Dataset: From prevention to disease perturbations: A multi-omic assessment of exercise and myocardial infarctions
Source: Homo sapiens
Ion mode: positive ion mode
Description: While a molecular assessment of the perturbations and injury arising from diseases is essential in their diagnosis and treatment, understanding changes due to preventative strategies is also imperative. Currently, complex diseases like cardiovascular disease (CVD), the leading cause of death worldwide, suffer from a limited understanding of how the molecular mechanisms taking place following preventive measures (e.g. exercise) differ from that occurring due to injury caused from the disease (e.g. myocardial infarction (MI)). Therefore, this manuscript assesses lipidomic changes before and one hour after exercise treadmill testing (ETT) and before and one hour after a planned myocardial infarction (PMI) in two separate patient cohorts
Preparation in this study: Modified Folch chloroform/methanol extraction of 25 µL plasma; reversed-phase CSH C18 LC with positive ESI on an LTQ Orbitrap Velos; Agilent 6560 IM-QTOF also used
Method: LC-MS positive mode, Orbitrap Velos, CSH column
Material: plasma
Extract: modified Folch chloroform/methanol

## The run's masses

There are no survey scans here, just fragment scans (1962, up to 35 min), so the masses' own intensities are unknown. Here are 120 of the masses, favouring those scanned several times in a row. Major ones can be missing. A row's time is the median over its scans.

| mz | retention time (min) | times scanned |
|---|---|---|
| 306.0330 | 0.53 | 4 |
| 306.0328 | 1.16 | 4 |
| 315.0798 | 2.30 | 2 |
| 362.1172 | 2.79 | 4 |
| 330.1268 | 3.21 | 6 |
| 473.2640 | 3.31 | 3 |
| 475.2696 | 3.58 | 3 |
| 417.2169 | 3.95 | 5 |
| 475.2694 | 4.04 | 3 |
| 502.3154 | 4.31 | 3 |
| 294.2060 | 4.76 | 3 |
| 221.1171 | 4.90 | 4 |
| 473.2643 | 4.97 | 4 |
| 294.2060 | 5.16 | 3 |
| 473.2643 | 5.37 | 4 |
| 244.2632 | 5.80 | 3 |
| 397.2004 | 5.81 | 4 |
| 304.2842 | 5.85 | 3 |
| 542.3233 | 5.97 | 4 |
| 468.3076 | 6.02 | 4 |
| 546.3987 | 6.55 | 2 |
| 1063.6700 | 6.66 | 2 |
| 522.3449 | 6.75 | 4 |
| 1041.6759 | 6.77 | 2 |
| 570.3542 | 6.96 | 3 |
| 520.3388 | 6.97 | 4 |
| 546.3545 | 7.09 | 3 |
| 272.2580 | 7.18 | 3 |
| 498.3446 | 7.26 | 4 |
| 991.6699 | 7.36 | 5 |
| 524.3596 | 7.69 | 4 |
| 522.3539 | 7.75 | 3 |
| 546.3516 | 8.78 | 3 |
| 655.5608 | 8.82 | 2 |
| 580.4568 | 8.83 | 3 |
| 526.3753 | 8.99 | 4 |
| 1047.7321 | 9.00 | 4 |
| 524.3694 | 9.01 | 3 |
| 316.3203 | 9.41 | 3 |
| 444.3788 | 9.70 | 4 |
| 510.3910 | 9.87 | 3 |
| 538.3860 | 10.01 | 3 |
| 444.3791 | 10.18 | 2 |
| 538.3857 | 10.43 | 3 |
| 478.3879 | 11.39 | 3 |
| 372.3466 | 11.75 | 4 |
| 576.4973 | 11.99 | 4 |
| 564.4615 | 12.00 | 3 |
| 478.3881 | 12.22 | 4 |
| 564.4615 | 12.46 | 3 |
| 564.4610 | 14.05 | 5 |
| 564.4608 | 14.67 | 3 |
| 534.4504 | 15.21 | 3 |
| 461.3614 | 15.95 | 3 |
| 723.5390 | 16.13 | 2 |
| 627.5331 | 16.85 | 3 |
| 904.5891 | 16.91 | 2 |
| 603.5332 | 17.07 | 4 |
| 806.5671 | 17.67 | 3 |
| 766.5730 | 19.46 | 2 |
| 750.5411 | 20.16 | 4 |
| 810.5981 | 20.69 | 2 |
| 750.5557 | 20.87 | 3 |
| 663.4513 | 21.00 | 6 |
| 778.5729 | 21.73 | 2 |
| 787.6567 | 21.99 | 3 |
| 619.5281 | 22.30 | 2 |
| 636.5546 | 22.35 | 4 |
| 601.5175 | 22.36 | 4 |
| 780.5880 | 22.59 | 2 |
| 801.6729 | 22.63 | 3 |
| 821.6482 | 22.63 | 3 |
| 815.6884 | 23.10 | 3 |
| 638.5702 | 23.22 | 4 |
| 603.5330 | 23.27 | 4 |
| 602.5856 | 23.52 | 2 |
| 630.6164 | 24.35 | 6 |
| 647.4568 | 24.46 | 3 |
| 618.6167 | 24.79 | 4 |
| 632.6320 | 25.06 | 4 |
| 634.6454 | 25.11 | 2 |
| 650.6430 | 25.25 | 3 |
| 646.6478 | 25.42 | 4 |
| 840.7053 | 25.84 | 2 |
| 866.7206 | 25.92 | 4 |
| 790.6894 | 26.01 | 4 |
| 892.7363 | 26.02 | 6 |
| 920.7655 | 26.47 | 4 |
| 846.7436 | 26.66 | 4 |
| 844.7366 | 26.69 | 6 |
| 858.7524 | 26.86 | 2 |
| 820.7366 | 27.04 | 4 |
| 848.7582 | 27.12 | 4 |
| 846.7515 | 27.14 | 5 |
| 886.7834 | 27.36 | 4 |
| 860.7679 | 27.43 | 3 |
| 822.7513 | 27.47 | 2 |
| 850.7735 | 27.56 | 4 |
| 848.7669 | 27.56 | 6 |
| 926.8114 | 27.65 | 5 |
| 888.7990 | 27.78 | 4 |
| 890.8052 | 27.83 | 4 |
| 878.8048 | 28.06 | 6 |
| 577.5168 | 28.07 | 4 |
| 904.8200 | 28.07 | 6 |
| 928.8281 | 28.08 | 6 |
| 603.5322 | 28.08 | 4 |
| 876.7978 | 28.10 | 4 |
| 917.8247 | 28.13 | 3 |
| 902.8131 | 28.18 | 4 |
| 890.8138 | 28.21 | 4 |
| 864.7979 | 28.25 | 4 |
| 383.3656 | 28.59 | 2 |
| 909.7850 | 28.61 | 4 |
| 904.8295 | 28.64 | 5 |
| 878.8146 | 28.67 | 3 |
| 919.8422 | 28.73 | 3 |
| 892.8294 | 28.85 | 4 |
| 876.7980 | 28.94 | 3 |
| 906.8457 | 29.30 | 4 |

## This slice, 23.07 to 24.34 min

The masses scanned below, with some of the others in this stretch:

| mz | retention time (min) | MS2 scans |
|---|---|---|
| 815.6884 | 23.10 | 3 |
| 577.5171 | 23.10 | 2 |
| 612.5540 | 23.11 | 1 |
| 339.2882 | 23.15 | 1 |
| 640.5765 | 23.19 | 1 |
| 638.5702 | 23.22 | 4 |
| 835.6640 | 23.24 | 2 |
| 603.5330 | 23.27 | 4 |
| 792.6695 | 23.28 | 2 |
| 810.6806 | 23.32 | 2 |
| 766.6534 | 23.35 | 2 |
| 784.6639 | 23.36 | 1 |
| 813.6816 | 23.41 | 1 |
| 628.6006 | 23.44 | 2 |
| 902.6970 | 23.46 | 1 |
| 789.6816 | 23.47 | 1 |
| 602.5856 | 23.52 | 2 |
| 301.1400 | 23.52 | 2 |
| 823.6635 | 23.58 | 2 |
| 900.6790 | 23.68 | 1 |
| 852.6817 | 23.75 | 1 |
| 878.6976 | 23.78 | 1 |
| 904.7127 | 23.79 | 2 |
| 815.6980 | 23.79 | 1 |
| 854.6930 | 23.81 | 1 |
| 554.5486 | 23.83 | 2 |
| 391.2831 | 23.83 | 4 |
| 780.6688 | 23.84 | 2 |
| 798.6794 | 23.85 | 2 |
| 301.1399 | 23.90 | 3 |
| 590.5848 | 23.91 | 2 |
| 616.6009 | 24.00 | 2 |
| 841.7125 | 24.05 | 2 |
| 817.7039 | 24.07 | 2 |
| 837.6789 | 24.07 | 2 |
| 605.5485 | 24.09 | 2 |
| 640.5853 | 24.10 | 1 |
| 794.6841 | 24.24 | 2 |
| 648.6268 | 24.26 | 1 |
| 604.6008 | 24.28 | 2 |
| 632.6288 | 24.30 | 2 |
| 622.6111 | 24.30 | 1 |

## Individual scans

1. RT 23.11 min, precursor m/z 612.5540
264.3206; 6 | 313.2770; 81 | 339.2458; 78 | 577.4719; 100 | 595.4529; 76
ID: Ion formula C37H74NO5+; adduct and structure open. Some main peaks are unassigned, so the spectrum may be mixed.

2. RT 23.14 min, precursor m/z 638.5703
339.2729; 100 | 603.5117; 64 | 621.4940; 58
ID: Best ion formula, uncertain: C39H76NO5+. Some main peaks are unassigned, so the spectrum may be mixed.

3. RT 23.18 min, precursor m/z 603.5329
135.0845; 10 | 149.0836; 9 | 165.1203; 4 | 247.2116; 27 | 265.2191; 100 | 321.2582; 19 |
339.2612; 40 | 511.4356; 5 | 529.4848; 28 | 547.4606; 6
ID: Ion formula C39H71O4+; adduct and structure open. This scan alone may not settle the call. Some main peaks are unassigned, so the spectrum may be mixed.

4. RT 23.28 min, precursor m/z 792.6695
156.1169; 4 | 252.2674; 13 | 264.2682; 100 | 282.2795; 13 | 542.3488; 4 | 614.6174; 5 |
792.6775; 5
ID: Likely the lipid HexCer 42:2;O2 (C48H91NO8, [M+H-H2O]+).
Peak assignments:
  m/z 252.2674 C17H34N+
  m/z 264.2682 C18H34N+
  m/z 282.2795 C18H36NO+
  m/z 792.6775 precursor

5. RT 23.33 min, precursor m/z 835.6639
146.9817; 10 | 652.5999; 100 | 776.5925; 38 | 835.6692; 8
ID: [M+Na]+ of SM 42:2;O2, C47H93N2O6P.
Peak assignments:
  m/z 146.9817 C2H5NaO4P+
  m/z 776.5925 C44H84NNaO6P+ (C3H9N lost)
  m/z 835.6692 precursor

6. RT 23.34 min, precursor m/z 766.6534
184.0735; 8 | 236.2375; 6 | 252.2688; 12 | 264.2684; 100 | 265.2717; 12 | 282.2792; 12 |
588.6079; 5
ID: C46H88NO7+; most likely C46H89NO8 as [M+H-H2O]+. No structure assigned.
Peak assignments:
  m/z 236.2375 C16H30N+
  m/z 252.2688 C17H34N+
  m/z 264.2684 C18H34N+
  m/z 282.2792 C18H36NO+
  m/z 588.6079 C40H78NO+

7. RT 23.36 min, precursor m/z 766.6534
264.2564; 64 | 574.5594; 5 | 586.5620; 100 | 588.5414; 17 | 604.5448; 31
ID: Ion formula C46H88NO7+; adduct and structure open. This scan alone may not settle the call.

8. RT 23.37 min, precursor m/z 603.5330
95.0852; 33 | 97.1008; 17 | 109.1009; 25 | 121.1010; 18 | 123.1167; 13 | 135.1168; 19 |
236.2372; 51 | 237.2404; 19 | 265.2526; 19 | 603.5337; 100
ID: Ion formula C39H71O4+; adduct and structure open. Class: Glycerolipids.
Peak assignments:
  m/z 95.0852 C7H11+
  m/z 97.1008 C7H13+
  m/z 109.1009 C8H13+
  m/z 121.1010 C9H13+
  m/z 123.1167 C9H15+
  m/z 135.1168 C10H15+
  m/z 265.2526 C18H33O+
  m/z 603.5337 precursor

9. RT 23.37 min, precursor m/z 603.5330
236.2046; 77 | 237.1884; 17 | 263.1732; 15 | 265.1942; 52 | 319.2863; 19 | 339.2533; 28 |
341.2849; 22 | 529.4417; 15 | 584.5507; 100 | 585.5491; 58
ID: Ion formula C39H71O4+; adduct and structure open. This scan alone may not settle the call. Some main peaks are unassigned, so the spectrum may be mixed.

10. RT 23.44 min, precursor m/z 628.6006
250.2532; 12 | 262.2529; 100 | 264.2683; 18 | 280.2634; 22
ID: Ion formula C42H78NO2+; adduct and structure open.
Peak assignments:
  m/z 250.2532 C17H32N+
  m/z 262.2529 C18H32N+
  m/z 264.2683 C18H34N+
  m/z 280.2634 C18H34NO+

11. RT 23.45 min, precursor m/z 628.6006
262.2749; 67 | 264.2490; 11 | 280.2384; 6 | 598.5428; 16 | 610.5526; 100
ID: Ion formula C42H78NO2+; adduct and structure open. This scan alone may not settle the call. Some main peaks are unassigned, so the spectrum may be mixed.

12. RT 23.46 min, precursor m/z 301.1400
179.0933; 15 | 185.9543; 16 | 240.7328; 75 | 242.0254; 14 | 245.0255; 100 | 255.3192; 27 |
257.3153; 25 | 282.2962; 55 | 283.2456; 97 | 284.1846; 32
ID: Best ion formula, uncertain: C16H22NaO4+. This scan alone may not settle the call.

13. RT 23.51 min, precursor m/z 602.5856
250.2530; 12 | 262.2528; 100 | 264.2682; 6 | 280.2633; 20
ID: Ion formula C40H76NO2+; adduct and structure open. Class: Fatty Acyls.
Peak assignments:
  m/z 250.2530 C17H32N+
  m/z 262.2528 C18H32N+
  m/z 264.2682 C18H34N+
  m/z 280.2633 C18H34NO+

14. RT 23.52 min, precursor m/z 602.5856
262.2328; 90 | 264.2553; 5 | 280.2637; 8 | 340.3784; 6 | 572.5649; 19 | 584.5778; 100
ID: Ion formula C40H76NO2+; adduct and structure open. This scan alone may not settle the call. Some main peaks are unassigned, so the spectrum may be mixed.

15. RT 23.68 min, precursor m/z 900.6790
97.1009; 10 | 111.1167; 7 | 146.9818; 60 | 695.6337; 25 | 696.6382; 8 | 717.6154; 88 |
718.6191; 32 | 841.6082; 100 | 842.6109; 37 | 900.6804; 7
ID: C52H96NNaO7P+; most likely C52H96NO7P as [M+Na]+. No structure assigned. Class: Glycerophospholipids.
Peak assignments:
  m/z 97.1009 C7H13+
  m/z 111.1167 C8H15+
  m/z 146.9818 C2H5NaO4P+
  m/z 695.6337 C47H83O3+
  m/z 841.6082 C49H87NaO7P+ (C3H9N lost)
  m/z 900.6804 precursor

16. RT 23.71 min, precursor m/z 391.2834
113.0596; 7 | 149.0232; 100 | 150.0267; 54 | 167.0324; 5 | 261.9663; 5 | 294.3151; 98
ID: C24H39O4+; most likely C24H38O4 as [M+H]+. No structure assigned. Some main peaks are unassigned, so the spectrum may be mixed.

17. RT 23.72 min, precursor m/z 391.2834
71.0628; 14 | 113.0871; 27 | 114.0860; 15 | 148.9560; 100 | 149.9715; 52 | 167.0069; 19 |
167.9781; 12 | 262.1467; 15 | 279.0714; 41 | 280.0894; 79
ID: Ion formula C24H39O4+; adduct and structure open. This scan alone may not settle the call. Some main peaks are unassigned, so the spectrum may be mixed.

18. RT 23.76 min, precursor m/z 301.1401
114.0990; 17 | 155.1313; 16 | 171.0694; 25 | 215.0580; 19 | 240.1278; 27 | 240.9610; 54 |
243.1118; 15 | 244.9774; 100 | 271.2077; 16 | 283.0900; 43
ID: Best ion formula, uncertain: C16H22NaO4+. This scan alone may not settle the call.

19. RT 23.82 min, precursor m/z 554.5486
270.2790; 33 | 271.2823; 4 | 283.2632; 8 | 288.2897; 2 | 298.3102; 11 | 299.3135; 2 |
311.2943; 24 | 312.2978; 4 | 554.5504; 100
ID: Best ion formula, uncertain: C35H72NO3+. This scan alone may not settle the call.
Peak assignments:
  m/z 270.2790 C17H36NO+
  m/z 283.2632 C18H35O2+
  m/z 288.2897 C17H38NO2+
  m/z 298.3102 C19H40NO+
  m/z 311.2943 C20H39O2+
  m/z 554.5504 precursor

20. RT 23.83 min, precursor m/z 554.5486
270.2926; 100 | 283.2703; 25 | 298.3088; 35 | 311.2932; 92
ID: Best ion formula, uncertain: C35H72NO3+. This scan alone may not settle the call.
Peak assignments:
  m/z 298.3088 C19H40NO+
  m/z 311.2932 C20H39O2+

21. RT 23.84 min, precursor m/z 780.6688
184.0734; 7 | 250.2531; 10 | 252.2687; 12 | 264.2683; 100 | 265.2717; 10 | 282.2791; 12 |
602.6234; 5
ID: C47H90NO7+; most likely C47H91NO8 as [M+H-H2O]+. No structure assigned. Class: Sphingolipids.
Peak assignments:
  m/z 250.2531 C17H32N+
  m/z 252.2687 C17H34N+
  m/z 264.2683 C18H34N+
  m/z 282.2791 C18H36NO+
  m/z 602.6234 C41H80NO+

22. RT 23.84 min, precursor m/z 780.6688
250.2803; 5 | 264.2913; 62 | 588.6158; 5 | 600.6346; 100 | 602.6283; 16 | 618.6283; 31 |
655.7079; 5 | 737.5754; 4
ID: Ion formula C47H90NO7+; adduct and structure open. This scan alone may not settle the call.

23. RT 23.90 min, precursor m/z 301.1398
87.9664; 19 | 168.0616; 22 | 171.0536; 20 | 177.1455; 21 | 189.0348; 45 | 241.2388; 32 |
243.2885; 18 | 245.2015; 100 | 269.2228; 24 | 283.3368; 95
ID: Best ion formula, uncertain: C16H22NaO4+. This scan alone may not settle the call.

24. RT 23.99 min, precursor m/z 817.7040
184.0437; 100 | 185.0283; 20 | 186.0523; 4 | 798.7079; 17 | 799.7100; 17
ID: Likely the lipid SM 42:1;O2 (C47H95N2O6P, [M+H]+). What was isolated is the M+2 isotope of that ion.

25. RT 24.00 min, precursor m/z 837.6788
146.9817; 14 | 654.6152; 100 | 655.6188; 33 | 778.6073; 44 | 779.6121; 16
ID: C47H95N2NaO6P+; most likely C47H95N2O6P as [M+Na]+. No structure assigned. Class: Sphingolipids.
Peak assignments:
  m/z 146.9817 C2H5NaO4P+
  m/z 778.6073 C44H86NNaO6P+ (C3H9N lost)

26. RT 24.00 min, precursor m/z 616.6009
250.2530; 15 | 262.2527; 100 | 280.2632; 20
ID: Ion formula C41H78NO2+; adduct and structure open. Class: Fatty Acyls.
Peak assignments:
  m/z 250.2530 C17H32N+
  m/z 262.2527 C18H32N+
  m/z 280.2632 C18H34NO+

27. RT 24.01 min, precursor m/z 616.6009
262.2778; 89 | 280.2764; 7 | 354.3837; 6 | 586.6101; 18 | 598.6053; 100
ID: Best ion formula, uncertain: C41H78NO2+. This scan alone may not settle the call. Some main peaks are unassigned, so the spectrum may be mixed.

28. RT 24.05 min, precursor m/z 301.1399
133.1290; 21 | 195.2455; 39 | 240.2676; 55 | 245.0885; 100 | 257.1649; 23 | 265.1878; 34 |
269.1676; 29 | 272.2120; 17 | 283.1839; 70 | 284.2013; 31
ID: Best ion formula, uncertain: C16H22NaO4+. This scan alone may not settle the call.

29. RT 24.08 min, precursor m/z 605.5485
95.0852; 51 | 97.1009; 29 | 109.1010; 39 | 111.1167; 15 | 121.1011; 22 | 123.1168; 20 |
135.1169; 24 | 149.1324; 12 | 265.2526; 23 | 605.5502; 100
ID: C39H73O4+; most likely C39H74O5 as [M+H-H2O]+. No structure assigned. Class: Glycerolipids.
Peak assignments:
  m/z 95.0852 C7H11+
  m/z 97.1009 C7H13+
  m/z 109.1010 C8H13+
  m/z 111.1167 C8H15+
  m/z 121.1011 C9H13+
  m/z 123.1168 C9H15+
  m/z 135.1169 C10H15+
  m/z 149.1324 C11H17+
  m/z 265.2526 C18H33O+
  m/z 605.5502 precursor

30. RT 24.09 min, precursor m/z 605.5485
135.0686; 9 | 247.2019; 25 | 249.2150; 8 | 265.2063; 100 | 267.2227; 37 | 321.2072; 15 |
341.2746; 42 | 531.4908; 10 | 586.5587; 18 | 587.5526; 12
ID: Best ion formula, uncertain: C39H73O4+. This scan alone may not settle the call. Some main peaks are unassigned, so the spectrum may be mixed.

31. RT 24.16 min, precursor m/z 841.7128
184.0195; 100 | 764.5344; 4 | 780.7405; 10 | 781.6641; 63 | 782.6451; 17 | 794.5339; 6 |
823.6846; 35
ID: Best ion formula, uncertain: C49H98N2O6P+. This scan alone may not settle the call.

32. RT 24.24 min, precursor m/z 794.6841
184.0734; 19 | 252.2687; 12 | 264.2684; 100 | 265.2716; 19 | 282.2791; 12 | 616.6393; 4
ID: C48H92NO7+; most likely C48H93NO8 as [M+H-H2O]+. No structure assigned. Class: Sphingolipids.
Peak assignments:
  m/z 252.2687 C17H34N+
  m/z 264.2684 C18H34N+
  m/z 282.2791 C18H36NO+
  m/z 616.6393 C42H82NO+

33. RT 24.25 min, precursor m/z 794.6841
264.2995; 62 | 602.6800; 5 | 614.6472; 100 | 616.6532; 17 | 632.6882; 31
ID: Ion formula C48H92NO7+; adduct and structure open. This scan alone may not settle the call.

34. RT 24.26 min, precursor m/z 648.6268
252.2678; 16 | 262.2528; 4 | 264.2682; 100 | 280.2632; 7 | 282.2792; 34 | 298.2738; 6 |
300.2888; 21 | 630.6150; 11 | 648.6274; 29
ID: ceramide; Cer 18:1;O2/24:1; C42H81NO3; [M+H]+.
Peak assignments:
  m/z 252.2678 C17H34N+
  m/z 262.2528 C18H32N+
  m/z 264.2682 C18H34N+
  m/z 280.2632 C18H34NO+
  m/z 282.2792 C18H36NO+
  m/z 298.2738 C18H36NO2+
  m/z 300.2888 C18H38NO2+
  m/z 630.6150 C42H80NO2+ (H2O lost)
  m/z 648.6274 precursor

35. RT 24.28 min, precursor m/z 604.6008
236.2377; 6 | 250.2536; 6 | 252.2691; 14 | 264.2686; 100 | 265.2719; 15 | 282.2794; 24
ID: Fragments are those of a ceramide. Mass fits Cer 18:1;O2/22:0, C40H79NO3, as [M+H-H2O]+.
Peak assignments:
  m/z 236.2377 C16H30N+
  m/z 250.2536 C17H32N+
  m/z 252.2691 C17H34N+
  m/z 264.2686 C18H34N+
  m/z 282.2794 C18H36NO+

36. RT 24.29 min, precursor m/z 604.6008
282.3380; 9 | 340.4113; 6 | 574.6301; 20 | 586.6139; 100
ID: Best ion formula, uncertain: C40H78NO2+. This scan alone may not settle the call. Some main peaks are unassigned, so the spectrum may be mixed.

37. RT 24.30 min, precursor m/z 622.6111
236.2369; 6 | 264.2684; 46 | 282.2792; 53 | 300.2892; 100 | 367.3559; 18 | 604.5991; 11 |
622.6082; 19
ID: Appears at about the same time as scan 35, and the two masses fit one molecule, C40H79NO3, as [M+H-H2O]+ there and [M+H]+ here. [M+H]+ of Cer 18:1;O2/22:0, C40H79NO3 (rule-based lipid annotation).
Peak assignments:
  m/z 236.2369 C16H30N+
  m/z 264.2684 C18H34N+
  m/z 282.2792 C18H36NO+
  m/z 300.2892 C18H38NO2+
  m/z 367.3559 C24H47O2+
  m/z 622.6082 precursor

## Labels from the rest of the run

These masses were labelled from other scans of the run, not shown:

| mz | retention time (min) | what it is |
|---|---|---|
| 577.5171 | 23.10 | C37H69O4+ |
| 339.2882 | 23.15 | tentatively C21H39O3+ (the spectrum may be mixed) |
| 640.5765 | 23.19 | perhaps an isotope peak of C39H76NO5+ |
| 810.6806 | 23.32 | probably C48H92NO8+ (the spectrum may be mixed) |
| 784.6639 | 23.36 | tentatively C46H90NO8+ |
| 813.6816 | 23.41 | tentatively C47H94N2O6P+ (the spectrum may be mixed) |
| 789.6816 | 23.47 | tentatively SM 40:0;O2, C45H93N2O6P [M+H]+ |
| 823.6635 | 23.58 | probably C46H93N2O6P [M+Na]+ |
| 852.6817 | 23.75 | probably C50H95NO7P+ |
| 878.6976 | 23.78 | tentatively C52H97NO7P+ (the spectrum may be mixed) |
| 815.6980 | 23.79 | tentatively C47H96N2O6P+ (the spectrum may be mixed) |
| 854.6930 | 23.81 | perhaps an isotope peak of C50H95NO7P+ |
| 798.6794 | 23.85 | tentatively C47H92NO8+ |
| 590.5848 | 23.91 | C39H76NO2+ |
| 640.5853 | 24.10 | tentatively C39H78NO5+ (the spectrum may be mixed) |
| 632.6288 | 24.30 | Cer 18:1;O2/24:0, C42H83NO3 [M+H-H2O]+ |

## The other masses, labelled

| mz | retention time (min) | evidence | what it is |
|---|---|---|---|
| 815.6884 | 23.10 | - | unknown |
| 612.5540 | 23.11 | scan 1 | probably C37H74NO5+ (the spectrum may be mixed) |
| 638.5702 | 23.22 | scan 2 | tentatively C39H76NO5+ (the spectrum may be mixed) |
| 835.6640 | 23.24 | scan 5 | SM 42:2;O2, C47H93N2O6P [M+Na]+ |
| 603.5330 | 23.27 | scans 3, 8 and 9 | probably C39H71O4+ (the spectrum may be mixed) |
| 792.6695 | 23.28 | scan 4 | likely HexCer 42:2;O2, C48H91NO8 [M+H-H2O]+ |
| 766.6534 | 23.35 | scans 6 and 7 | probably C46H89NO8 [M+H-H2O]+ |
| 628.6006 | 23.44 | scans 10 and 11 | C42H78NO2+ |
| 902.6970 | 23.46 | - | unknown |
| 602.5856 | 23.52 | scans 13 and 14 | C40H76NO2+ |
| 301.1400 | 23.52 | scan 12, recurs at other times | tentatively C16H22NaO4+ (perhaps background, or a peak's tail) |
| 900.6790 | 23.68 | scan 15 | probably C52H96NO7P [M+Na]+ |
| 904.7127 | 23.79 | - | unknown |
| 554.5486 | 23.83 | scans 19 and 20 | tentatively C35H72NO3+ |
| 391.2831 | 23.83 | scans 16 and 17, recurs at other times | probably C24H38O4 [M+H]+ (the spectrum may be mixed) (perhaps background, or a peak's tail) |
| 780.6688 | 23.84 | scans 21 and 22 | probably C47H91NO8 [M+H-H2O]+ |
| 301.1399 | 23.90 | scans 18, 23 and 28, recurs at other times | tentatively C16H22NaO4+ (perhaps background, or a peak's tail) |
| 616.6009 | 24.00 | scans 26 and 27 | C41H78NO2+ |
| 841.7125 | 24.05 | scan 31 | tentatively C49H98N2O6P+ |
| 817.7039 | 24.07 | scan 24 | perhaps an isotope peak of C47H96N2O6P+ |
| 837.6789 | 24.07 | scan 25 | probably C47H95N2O6P [M+Na]+ |
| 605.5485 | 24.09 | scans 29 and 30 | probably C39H74O5 [M+H-H2O]+ |
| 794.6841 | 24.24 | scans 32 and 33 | probably C48H93NO8 [M+H-H2O]+ |
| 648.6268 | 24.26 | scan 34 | Cer 18:1;O2/24:1, C42H81NO3 [M+H]+ |
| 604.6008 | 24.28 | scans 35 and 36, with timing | probably [M+H-H2O]+ of the molecule that gives 622.6111 (Cer 18:1;O2/22:0) |
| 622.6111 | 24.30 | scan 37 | Cer 18:1;O2/22:0, C40H79NO3 [M+H]+ |

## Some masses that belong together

- At 24.30 min, 2 masses probably come from one molecule, Cer 18:1;O2/22:0 (C40H79NO3): 622.6111 [M+H]+ and 604.6008 [M+H-H2O]+.